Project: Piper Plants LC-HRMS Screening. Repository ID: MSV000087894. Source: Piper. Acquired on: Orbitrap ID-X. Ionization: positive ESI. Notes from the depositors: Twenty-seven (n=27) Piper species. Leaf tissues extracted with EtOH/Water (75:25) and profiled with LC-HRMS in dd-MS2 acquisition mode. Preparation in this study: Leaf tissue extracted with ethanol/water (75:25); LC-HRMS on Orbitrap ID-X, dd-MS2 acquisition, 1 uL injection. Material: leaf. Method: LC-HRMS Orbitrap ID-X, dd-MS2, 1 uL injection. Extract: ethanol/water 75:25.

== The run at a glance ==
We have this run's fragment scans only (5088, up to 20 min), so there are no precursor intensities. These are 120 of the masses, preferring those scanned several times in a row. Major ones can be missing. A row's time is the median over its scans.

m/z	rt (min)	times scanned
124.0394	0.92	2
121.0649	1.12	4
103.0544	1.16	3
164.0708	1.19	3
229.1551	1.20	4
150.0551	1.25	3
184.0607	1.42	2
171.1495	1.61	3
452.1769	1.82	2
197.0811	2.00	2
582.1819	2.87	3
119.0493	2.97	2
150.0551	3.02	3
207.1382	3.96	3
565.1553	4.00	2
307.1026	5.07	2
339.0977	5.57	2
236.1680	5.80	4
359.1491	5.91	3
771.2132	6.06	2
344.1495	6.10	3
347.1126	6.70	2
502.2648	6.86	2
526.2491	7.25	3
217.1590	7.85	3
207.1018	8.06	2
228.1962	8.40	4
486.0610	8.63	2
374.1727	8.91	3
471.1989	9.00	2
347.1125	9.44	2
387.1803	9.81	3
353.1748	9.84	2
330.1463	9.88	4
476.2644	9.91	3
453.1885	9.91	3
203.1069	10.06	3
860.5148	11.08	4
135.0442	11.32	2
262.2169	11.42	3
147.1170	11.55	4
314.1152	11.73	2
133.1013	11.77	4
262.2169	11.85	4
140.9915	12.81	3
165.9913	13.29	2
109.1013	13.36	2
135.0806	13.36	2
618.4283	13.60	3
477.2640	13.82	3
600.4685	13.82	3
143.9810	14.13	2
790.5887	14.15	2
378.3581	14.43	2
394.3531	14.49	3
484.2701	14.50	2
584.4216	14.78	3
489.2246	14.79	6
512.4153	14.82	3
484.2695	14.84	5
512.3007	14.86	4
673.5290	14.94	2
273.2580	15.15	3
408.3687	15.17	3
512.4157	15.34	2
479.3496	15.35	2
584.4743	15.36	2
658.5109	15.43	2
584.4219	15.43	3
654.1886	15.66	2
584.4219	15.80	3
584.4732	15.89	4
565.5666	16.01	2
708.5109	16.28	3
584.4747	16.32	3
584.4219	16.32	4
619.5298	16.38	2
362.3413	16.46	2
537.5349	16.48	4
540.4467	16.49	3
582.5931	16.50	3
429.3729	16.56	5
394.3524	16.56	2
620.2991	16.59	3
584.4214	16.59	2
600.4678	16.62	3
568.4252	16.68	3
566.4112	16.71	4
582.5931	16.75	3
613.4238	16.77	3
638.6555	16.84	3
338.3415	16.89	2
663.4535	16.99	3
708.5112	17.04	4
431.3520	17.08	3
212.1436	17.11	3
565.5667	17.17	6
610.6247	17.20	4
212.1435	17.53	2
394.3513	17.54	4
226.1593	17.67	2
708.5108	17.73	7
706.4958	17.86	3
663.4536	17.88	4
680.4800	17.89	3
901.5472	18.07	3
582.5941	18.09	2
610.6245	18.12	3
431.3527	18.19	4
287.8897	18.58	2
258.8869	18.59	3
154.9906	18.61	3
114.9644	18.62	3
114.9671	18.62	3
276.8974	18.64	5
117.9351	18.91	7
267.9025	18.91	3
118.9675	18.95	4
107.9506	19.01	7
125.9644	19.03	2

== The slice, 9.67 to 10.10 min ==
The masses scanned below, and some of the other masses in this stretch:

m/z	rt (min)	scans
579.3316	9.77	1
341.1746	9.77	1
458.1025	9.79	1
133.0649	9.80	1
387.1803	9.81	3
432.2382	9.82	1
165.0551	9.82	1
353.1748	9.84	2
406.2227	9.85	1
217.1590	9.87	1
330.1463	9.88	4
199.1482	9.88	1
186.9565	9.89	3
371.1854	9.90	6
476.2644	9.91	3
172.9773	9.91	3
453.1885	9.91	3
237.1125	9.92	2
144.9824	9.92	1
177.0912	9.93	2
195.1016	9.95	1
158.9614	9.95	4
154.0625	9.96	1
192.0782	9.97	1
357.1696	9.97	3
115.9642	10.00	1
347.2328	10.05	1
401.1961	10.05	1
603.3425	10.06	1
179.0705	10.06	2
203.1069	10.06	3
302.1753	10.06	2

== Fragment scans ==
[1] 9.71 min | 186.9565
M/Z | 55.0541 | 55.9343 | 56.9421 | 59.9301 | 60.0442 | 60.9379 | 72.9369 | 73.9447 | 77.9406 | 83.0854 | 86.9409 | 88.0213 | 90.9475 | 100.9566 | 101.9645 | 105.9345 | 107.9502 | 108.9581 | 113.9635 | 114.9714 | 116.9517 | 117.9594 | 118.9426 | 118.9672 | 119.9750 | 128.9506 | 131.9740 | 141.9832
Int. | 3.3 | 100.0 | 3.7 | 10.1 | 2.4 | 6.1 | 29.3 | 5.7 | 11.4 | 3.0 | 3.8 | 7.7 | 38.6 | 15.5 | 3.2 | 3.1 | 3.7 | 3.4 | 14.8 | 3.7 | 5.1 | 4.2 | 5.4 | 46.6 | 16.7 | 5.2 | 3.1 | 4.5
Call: Likely inorganic or metal-containing ion. (p = 0.80)

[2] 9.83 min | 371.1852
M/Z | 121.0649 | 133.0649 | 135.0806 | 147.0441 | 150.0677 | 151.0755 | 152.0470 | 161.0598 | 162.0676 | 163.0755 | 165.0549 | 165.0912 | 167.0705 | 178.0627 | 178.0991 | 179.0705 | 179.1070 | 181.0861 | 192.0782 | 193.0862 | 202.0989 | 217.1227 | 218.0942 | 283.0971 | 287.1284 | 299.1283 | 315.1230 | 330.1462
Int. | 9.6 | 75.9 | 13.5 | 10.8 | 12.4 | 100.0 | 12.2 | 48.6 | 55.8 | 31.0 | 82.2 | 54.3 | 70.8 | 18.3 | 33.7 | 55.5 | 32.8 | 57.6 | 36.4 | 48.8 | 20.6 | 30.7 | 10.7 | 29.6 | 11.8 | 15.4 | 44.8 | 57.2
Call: Ion formula C22H27O5+; adduct and structure open. (p = 1.00).
Annotated peaks:
  121.0649 C8H9O+
  133.0649 C9H9O+
  135.0806 C9H11O+
  147.0441 C9H7O2+
  150.0677 C9H10O2+•
  151.0755 C9H11O2+
  152.0470 C8H8O3+•
  161.0598 C10H9O2+
  162.0676 C10H10O2+•
  163.0755 C10H11O2+
  165.0549 C9H9O3+
  165.0912 C10H13O2+
  167.0705 C9H11O3+
  178.0627 C10H10O3+•
  178.0991 C11H14O2+•
  179.0705 C10H11O3+
  179.1070 C11H15O2+
  181.0861 C10H13O3+
  192.0782 C11H12O3+•
  193.0862 C11H13O3+
  202.0989 C13H14O2+•
  217.1227 C14H17O2+
  218.0942 C13H14O3+•
  283.0971 C17H15O4+ (C5H12O lost)
  287.1284 C17H19O4+ (C5H8O lost)
  299.1283 C18H19O4+ (C4H8O lost)
  315.1230 C18H19O5+ (C4H8 lost)
  330.1462 C19H22O5+•

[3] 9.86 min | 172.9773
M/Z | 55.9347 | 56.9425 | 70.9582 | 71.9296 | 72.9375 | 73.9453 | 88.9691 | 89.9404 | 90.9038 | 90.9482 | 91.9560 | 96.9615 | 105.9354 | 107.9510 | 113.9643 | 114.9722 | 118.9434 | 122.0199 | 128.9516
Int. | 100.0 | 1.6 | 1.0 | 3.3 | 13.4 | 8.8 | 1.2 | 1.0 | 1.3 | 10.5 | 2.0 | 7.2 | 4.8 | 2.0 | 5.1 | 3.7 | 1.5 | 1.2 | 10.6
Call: Likely inorganic or metal-containing ion. (p = 0.80)

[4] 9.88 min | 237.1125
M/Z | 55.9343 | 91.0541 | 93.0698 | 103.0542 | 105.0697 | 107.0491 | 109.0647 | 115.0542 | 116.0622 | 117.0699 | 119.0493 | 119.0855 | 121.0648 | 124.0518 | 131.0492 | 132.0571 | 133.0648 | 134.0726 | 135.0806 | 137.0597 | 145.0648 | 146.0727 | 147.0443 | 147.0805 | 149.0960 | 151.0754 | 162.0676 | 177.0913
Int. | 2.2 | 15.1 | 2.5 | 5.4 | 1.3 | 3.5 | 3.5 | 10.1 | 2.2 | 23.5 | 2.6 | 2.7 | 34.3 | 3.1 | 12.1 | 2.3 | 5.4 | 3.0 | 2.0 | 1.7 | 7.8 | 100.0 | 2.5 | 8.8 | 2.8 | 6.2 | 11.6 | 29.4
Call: C13H17O4+; most likely C13H16O4 as [M+H]+. No structure assigned. (p = 0.87). Likely class: Benzene and substituted derivatives.
Annotated peaks:
  91.0541 C7H7+
  103.0542 C8H7+
  115.0542 C9H7+
  117.0699 C9H9+
  121.0648 C8H9O+
  131.0492 C9H7O+
  133.0648 C9H9O+
  145.0648 C10H9O+ (C3H8O3 lost)
  146.0727 C10H10O+•
  147.0805 C10H11O+ (C3H6O3 lost)
  151.0754 C9H11O2+ (C4H6O2 lost)
  162.0676 C10H10O2+•
  177.0913 C11H13O2+ (C2H4O2 lost)
Ranked candidates for C13H16O4 [M+H]+:
  3,4-dimethoxycinnamyl acetate, COc1ccc(C=CCOC(C)=O)cc1OC: 0.14
  [(E)-3-(2,4-dimethoxyphenyl)prop-2-enyl] acetate, COc1ccc(C=CCOC(C)=O)c(OC)c1: 0.07
  other: 0.79

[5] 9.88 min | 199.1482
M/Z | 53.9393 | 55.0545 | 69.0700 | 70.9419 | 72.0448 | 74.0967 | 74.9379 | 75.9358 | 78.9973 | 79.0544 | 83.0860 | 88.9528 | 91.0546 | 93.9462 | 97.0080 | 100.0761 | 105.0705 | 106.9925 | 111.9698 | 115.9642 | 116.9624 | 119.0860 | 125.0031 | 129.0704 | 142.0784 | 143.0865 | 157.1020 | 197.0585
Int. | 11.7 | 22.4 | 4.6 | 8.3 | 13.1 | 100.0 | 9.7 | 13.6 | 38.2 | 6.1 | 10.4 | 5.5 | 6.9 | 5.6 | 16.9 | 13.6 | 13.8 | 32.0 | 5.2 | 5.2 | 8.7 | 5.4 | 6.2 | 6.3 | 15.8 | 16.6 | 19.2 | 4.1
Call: Ion formula C15H19+; adduct and structure open. This ion alone may not settle the call. Much of the strong signal is not assigned to this ion.

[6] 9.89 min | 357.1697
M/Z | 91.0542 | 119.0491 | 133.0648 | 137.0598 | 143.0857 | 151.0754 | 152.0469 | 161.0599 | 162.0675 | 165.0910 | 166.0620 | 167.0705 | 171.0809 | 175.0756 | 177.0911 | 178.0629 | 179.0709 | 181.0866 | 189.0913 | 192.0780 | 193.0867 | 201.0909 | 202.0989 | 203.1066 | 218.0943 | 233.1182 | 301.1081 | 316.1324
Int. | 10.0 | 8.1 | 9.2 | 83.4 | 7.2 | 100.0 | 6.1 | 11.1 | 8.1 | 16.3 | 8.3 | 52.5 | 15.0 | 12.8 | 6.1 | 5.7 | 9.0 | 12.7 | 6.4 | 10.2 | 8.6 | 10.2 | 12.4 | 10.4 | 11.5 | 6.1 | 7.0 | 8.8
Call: Ion formula C21H25O5+; adduct and structure open. (p = 1.00).
Annotated peaks:
  91.0542 C7H7+
  119.0491 C8H7O+
  133.0648 C9H9O+
  137.0598 C8H9O2+
  143.0857 C11H11+
  151.0754 C9H11O2+
  161.0599 C10H9O2+
  165.0910 C10H13O2+
  167.0705 C9H11O3+
  171.0809 C12H11O+
  175.0756 C11H11O2+
  177.0911 C11H13O2+
  179.0709 C10H11O3+
  181.0866 C10H13O3+
  189.0913 C12H13O2+
  192.0780 C11H12O3+•
  193.0867 C11H13O3+
  201.0909 C13H13O2+
  202.0989 C13H14O2+•
  203.1066 C13H15O2+
  218.0943 C13H14O3+•

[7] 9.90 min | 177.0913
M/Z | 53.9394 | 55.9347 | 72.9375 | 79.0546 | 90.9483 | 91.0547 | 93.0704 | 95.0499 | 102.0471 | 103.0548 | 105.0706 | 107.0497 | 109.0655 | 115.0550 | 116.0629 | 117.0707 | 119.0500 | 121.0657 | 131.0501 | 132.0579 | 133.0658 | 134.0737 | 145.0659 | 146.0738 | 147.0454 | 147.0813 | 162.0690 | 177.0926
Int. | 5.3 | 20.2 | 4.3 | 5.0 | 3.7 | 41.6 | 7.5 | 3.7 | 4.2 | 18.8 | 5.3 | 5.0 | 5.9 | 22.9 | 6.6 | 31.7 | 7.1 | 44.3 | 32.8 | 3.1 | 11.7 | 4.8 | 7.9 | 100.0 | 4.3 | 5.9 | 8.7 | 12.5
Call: Ion formula C11H13O2+; adduct and structure open. May be an in-source fragment.

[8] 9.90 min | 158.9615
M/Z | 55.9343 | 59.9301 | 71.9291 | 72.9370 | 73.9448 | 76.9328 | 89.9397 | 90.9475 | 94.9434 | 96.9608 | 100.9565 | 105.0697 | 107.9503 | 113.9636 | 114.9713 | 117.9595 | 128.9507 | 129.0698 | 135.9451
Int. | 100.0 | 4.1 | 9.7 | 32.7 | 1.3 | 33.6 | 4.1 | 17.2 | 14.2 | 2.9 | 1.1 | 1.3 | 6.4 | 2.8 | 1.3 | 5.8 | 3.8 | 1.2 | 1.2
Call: Likely salt cluster ion. (p = 0.80)

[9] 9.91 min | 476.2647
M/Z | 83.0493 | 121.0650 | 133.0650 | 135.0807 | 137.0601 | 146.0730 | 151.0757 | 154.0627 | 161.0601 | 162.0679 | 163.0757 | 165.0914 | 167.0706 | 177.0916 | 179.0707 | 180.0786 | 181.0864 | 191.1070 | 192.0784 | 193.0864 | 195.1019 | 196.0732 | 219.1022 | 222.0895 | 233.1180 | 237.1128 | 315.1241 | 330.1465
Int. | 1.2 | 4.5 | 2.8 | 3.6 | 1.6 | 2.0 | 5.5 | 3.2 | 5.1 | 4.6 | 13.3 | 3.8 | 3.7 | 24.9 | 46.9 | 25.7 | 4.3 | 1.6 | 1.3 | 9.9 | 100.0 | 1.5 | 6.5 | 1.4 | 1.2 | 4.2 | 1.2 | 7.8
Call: C26H38NO7+; most likely C26H34O7 as [M+NH4]+. No structure assigned. (p = 0.92).
Annotated peaks:
  121.0650 C8H9O+
  151.0757 C9H11O2+
  161.0601 C10H9O2+
  163.0757 C10H11O2+
  177.0916 C11H13O2+
  179.0707 C10H11O3+
  180.0786 C10H12O3+•
  181.0864 C10H13O3+
  193.0864 C11H13O3+
  195.1019 C11H15O3+
  219.1022 C13H15O3+
  237.1128 C13H17O4+

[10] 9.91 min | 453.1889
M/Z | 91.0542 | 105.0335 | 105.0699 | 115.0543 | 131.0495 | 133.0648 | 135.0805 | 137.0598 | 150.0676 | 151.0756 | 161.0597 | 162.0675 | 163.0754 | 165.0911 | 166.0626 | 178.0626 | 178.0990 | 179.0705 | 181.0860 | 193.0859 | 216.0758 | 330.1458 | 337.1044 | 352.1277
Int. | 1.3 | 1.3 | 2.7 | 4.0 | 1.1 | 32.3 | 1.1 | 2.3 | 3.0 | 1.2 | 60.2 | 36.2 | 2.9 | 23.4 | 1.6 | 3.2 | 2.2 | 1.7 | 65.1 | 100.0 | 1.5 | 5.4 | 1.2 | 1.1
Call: Likely C=CCc1cc(OC)c(OC(C)C(OC(C)=O)c2ccc(OC)c(OC)c2)c(OC)c1 or a close isomer (C24H30O7, [M+Na]+). (p = 0.89).
Annotated peaks:
  115.0543 C9H7+
  133.0648 C9H9O+
  161.0597 C10H9O2+
  162.0675 C10H10O2+•
  165.0911 C10H13O2+
  181.0860 C10H13O3+
  193.0859 C11H13O3+
Ranked candidates for C24H30O7 [M+Na]+:
  C=CCc1cc(OC)c(OC(C)C(OC(C)=O)c2ccc(OC)c(OC)c2)c(OC)c1: 0.07
  C=CCc1ccc(OC)c(OC(C)C(OC(C)=O)c2ccc(OC)c(OC)c2)c1OC: 0.06
  C=CCc1cc(OC)c(OC)cc1OC(C)C(OC(C)=O)c1ccc(OC)c(OC)c1: 0.05
  other: 0.82

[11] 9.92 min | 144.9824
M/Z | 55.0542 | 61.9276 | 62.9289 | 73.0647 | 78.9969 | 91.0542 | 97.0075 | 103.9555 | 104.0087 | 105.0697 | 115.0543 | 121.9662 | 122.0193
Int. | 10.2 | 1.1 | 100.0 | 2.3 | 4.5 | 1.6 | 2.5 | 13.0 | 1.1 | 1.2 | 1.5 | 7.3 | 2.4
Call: Likely inorganic or metal-containing ion. (p = 0.80)

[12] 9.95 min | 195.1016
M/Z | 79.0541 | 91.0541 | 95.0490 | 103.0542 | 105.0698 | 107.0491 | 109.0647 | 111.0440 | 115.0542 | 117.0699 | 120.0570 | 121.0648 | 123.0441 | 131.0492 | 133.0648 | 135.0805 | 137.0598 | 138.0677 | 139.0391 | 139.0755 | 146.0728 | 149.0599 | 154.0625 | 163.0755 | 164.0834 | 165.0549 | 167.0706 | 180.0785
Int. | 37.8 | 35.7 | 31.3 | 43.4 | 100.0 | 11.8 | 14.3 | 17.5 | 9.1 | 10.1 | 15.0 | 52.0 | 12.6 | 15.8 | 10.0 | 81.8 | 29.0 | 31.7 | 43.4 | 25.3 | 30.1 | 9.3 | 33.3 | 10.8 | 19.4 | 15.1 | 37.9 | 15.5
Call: Ion formula C11H15O3+; adduct and structure open. (p = 1.00).
Annotated peaks:
  79.0541 C6H7+
  91.0541 C7H7+
  95.0490 C6H7O+
  103.0542 C8H7+ (C3H8O3 lost)
  105.0698 C8H9+ (C3H6O3 lost)
  107.0491 C7H7O+ (C4H8O2 lost)
  109.0647 C7H9O+ (C4H6O2 lost)
  111.0440 C6H7O2+ (C5H8O lost)
  115.0542 C9H7+
  117.0699 C9H9+ (C2H6O3 lost)
  120.0570 C8H8O+•
  121.0648 C8H9O+ (C3H6O2 lost)
  123.0441 C7H7O2+ (C4H8O lost)
  131.0492 C9H7O+
  133.0648 C9H9O+ (C2H6O2 lost)
  135.0805 C9H11O+ (C2H4O2 lost)
  137.0598 C8H9O2+ (C3H6O lost)
  138.0677 C8H10O2+•
  139.0391 C7H7O3+ (C4H8 lost)
  139.0755 C8H11O2+ (C3H4O lost)
  146.0728 C10H10O+•
  149.0599 C9H9O2+ (C2H6O lost)
  154.0625 C8H10O3+•
  163.0755 C10H11O2+ (CH4O lost)
  164.0834 C10H12O2+•
  165.0549 C9H9O3+ (C2H6 lost)
  167.0706 C9H11O3+ (C2H4 lost)
  180.0785 C10H12O3+•

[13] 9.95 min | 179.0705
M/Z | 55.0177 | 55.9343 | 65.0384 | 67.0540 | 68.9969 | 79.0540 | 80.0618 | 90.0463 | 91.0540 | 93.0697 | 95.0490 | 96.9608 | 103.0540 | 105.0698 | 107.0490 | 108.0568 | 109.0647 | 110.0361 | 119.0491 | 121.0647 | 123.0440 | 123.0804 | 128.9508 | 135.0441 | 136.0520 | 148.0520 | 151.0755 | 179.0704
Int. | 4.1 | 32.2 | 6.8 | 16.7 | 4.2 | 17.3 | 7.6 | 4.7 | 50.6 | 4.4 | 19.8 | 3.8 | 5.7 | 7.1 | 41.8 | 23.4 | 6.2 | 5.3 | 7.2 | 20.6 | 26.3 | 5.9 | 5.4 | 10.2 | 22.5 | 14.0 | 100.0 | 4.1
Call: Ion formula C10H11O3+; adduct and structure open. (p = 1.00).
Annotated peaks:
  55.0177 C3H3O+
  65.0384 C5H5+
  67.0540 C5H7+
  68.9969 C3HO2+
  79.0540 C6H7+
  91.0540 C7H7+ (C3H4O3 lost)
  93.0697 C7H9+ (C3H2O3 lost)
  95.0490 C6H7O+ (C4H4O2 lost)
  103.0540 C8H7+ (C2H4O3 lost)
  105.0698 C8H9+ (C2H2O3 lost)
  107.0490 C7H7O+ (C3H4O2 lost)
  108.0568 C7H8O+•
  109.0647 C7H9O+ (C3H2O2 lost)
  119.0491 C8H7O+ (C2H4O2 lost)
  121.0647 C8H9O+ (C2H2O2 lost)
  123.0440 C7H7O2+ (C3H4O lost)
  123.0804 C8H11O+ (C2O2 lost)
  135.0441 C8H7O2+ (C2H4O lost)
  136.0520 C8H8O2+•
  148.0520 C9H8O2+•
  151.0755 C9H11O2+ (CO lost)
  179.0704 precursor

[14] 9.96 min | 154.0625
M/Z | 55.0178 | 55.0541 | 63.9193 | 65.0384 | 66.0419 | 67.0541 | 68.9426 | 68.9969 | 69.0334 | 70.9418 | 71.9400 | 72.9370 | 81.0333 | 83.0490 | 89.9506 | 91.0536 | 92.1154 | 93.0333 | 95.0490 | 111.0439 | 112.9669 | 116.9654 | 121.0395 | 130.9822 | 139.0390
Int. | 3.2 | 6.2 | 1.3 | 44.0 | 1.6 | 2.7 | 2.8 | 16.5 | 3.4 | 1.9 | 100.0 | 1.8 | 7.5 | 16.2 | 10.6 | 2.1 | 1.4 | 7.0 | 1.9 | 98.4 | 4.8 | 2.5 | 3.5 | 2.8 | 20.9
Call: Low-mass fragments fit 139.0390 C7H7O3+, 111.0439 C6H7O2+, 93.0333 C6H5O+, 83.0490 C5H7O+, 81.0333 C5H5O+, 65.0384 C5H5+, 55.0541 C4H7+.

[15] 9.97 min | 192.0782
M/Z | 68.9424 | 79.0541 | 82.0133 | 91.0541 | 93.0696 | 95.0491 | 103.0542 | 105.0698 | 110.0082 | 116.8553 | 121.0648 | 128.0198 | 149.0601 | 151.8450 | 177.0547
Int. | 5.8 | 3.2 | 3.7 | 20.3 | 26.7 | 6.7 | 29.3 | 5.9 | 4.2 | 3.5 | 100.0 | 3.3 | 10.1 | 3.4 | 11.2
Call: Low-mass fragments fit 121.0648 C8H9O+, 103.0542 C8H7+, 95.0491 C6H7O+, 93.0696 C7H9+, 91.0541 C7H7+.

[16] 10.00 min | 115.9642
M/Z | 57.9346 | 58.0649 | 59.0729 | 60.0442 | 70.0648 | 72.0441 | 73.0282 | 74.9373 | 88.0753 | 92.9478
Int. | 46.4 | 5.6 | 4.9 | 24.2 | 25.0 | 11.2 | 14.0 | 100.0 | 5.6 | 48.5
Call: Probably not a sample metabolite as such: nickel adduct ion, NiC2H4NO+. (p = 0.86)

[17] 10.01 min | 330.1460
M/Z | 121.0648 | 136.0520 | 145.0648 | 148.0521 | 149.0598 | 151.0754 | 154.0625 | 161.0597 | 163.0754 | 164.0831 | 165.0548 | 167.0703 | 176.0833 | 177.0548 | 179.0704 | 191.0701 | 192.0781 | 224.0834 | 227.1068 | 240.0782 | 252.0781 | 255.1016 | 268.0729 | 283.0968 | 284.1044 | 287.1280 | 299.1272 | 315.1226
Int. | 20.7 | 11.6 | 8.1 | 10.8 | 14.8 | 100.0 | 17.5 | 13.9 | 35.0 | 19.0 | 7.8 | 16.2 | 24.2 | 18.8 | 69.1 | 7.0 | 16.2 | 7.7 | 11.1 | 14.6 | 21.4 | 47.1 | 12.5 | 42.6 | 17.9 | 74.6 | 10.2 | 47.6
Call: Ranked ion formulas (unconfirmed): C17H20N3O4+, score 0.11. Mass differences fit C2H6O to 284.1044. Low-mass fragments fit 167.0703 C9H11O3+, 151.0754 C9H11O2+, 121.0648 C8H9O+.

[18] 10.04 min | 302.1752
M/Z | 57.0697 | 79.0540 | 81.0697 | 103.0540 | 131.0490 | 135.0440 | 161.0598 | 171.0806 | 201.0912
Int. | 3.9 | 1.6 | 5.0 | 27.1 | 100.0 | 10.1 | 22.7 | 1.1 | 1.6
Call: Ion formula C18H24NO3+; adduct and structure open. (p = 1.00). Likely class: Benzodioxoles.
Annotated peaks:
  81.0697 C6H9+
  103.0540 C8H7+
  131.0490 C9H7O+
  135.0440 C8H7O2+
  161.0598 C10H9O2+

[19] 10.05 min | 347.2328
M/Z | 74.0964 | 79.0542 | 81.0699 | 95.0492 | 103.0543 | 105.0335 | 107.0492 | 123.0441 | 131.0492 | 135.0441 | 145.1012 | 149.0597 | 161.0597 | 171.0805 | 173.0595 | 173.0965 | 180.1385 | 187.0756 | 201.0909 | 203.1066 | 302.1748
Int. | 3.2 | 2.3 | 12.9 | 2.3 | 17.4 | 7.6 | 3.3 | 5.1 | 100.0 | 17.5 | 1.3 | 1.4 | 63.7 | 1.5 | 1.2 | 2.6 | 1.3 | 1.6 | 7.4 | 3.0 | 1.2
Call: Ion formula probably C20H31N2O3+. This ion alone may not settle the call. (p = 0.64).
Annotated peaks:
  81.0699 C6H9+
  103.0543 C8H7+
  105.0335 C7H5O+
  123.0441 C7H7O2+
  131.0492 C9H7O+
  135.0441 C8H7O2+
  161.0597 C10H9O2+
  201.0909 C13H13O2+

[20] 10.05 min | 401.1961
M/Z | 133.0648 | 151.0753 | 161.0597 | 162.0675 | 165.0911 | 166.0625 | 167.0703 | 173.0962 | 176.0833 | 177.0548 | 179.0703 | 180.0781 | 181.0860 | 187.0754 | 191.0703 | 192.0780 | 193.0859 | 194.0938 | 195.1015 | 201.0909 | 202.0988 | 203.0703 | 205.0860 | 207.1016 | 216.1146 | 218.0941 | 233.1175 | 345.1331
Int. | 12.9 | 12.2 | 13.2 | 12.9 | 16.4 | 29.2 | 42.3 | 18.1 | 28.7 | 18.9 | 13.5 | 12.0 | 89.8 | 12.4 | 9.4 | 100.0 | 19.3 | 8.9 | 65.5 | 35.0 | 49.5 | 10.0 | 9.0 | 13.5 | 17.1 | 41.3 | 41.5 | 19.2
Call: Ion formula C23H29O6+; adduct and structure open. (p = 1.00).
Annotated peaks:
  133.0648 C9H9O+
  151.0753 C9H11O2+
  161.0597 C10H9O2+
  162.0675 C10H10O2+•
  165.0911 C10H13O2+
  166.0625 C9H10O3+•
  167.0703 C9H11O3+
  173.0962 C12H13O+
  176.0833 C11H12O2+•
  177.0548 C10H9O3+
  179.0703 C10H11O3+
  180.0781 C10H12O3+•
  181.0860 C10H13O3+
  187.0754 C12H11O2+
  191.0703 C11H11O3+
  192.0780 C11H12O3+•
  193.0859 C11H13O3+
  195.1015 C11H15O3+
  201.0909 C13H13O2+
  202.0988 C13H14O2+•
  203.0703 C12H11O3+
  205.0860 C12H13O3+
  207.1016 C12H15O3+
  216.1146 C14H16O2+•
  218.0941 C13H14O3+•
  233.1175 C14H17O3+
  345.1331 C19H21O6+ (C4H8 lost)

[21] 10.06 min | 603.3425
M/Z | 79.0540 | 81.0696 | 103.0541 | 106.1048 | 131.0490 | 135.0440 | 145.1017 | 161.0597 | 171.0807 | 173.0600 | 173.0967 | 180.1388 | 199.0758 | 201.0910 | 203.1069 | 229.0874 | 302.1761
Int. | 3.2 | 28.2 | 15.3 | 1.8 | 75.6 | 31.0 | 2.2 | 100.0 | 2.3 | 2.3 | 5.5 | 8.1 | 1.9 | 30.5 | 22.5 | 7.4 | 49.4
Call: Ion formula probably C36H47N2O6+. This ion alone may not settle the call. (p = 0.66).
Annotated peaks:
  81.0696 C6H9+
  103.0541 C8H7+
  131.0490 C9H7O+
  135.0440 C8H7O2+
  161.0597 C10H9O2+
  173.0967 C12H13O+
  180.1388 C11H18NO+
  201.0910 C13H13O2+
  203.1069 C13H15O2+

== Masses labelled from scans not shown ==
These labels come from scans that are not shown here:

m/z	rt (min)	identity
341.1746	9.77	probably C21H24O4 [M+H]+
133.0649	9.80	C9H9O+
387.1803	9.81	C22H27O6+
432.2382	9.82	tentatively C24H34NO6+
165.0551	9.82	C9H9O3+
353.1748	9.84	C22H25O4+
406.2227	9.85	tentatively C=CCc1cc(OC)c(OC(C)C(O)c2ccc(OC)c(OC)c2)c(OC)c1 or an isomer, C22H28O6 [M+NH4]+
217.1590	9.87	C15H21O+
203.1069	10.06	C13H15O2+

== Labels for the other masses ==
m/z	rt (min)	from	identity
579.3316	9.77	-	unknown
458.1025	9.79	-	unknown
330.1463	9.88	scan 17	unknown
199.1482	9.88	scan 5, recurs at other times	probably C15H19+ (the spectrum may be mixed) (perhaps background, or a peak's tail)
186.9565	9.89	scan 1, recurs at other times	probably an inorganic or metal-containing ion (perhaps background, or a peak's tail)
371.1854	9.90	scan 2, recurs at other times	C22H27O5+ (perhaps background, or a peak's tail)
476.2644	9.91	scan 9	probably C26H34O7 [M+NH4]+
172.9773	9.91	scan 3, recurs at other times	probably an inorganic or metal-containing ion (perhaps background, or a peak's tail)
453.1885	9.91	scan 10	likely C=CCc1cc(OC)c(OC(C)C(OC(C)=O)c2ccc(OC)c(OC)c2)c(OC)c1 or an isomer, C24H30O7 [M+Na]+
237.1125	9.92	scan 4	probably C13H16O4 [M+H]+
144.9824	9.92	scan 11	probably an inorganic or metal-containing ion
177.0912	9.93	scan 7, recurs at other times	probably C11H13O2+ (perhaps background, or a peak's tail)
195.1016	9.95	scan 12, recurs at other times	C11H15O3+ (perhaps background, or a peak's tail)
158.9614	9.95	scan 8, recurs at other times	probably a salt cluster ion (perhaps background, or a peak's tail)
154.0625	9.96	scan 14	unknown
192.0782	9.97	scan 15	unknown
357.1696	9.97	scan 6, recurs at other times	C21H25O5+ (perhaps background, or a peak's tail)
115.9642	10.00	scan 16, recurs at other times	probably a nickel adduct ion (perhaps background, or a peak's tail)
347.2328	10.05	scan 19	tentatively C20H31N2O3+
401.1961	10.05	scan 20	C23H29O6+
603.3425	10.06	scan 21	tentatively C36H47N2O6+
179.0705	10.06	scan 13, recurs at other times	C10H11O3+ (perhaps background, or a peak's tail)
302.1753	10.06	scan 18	C18H24NO3+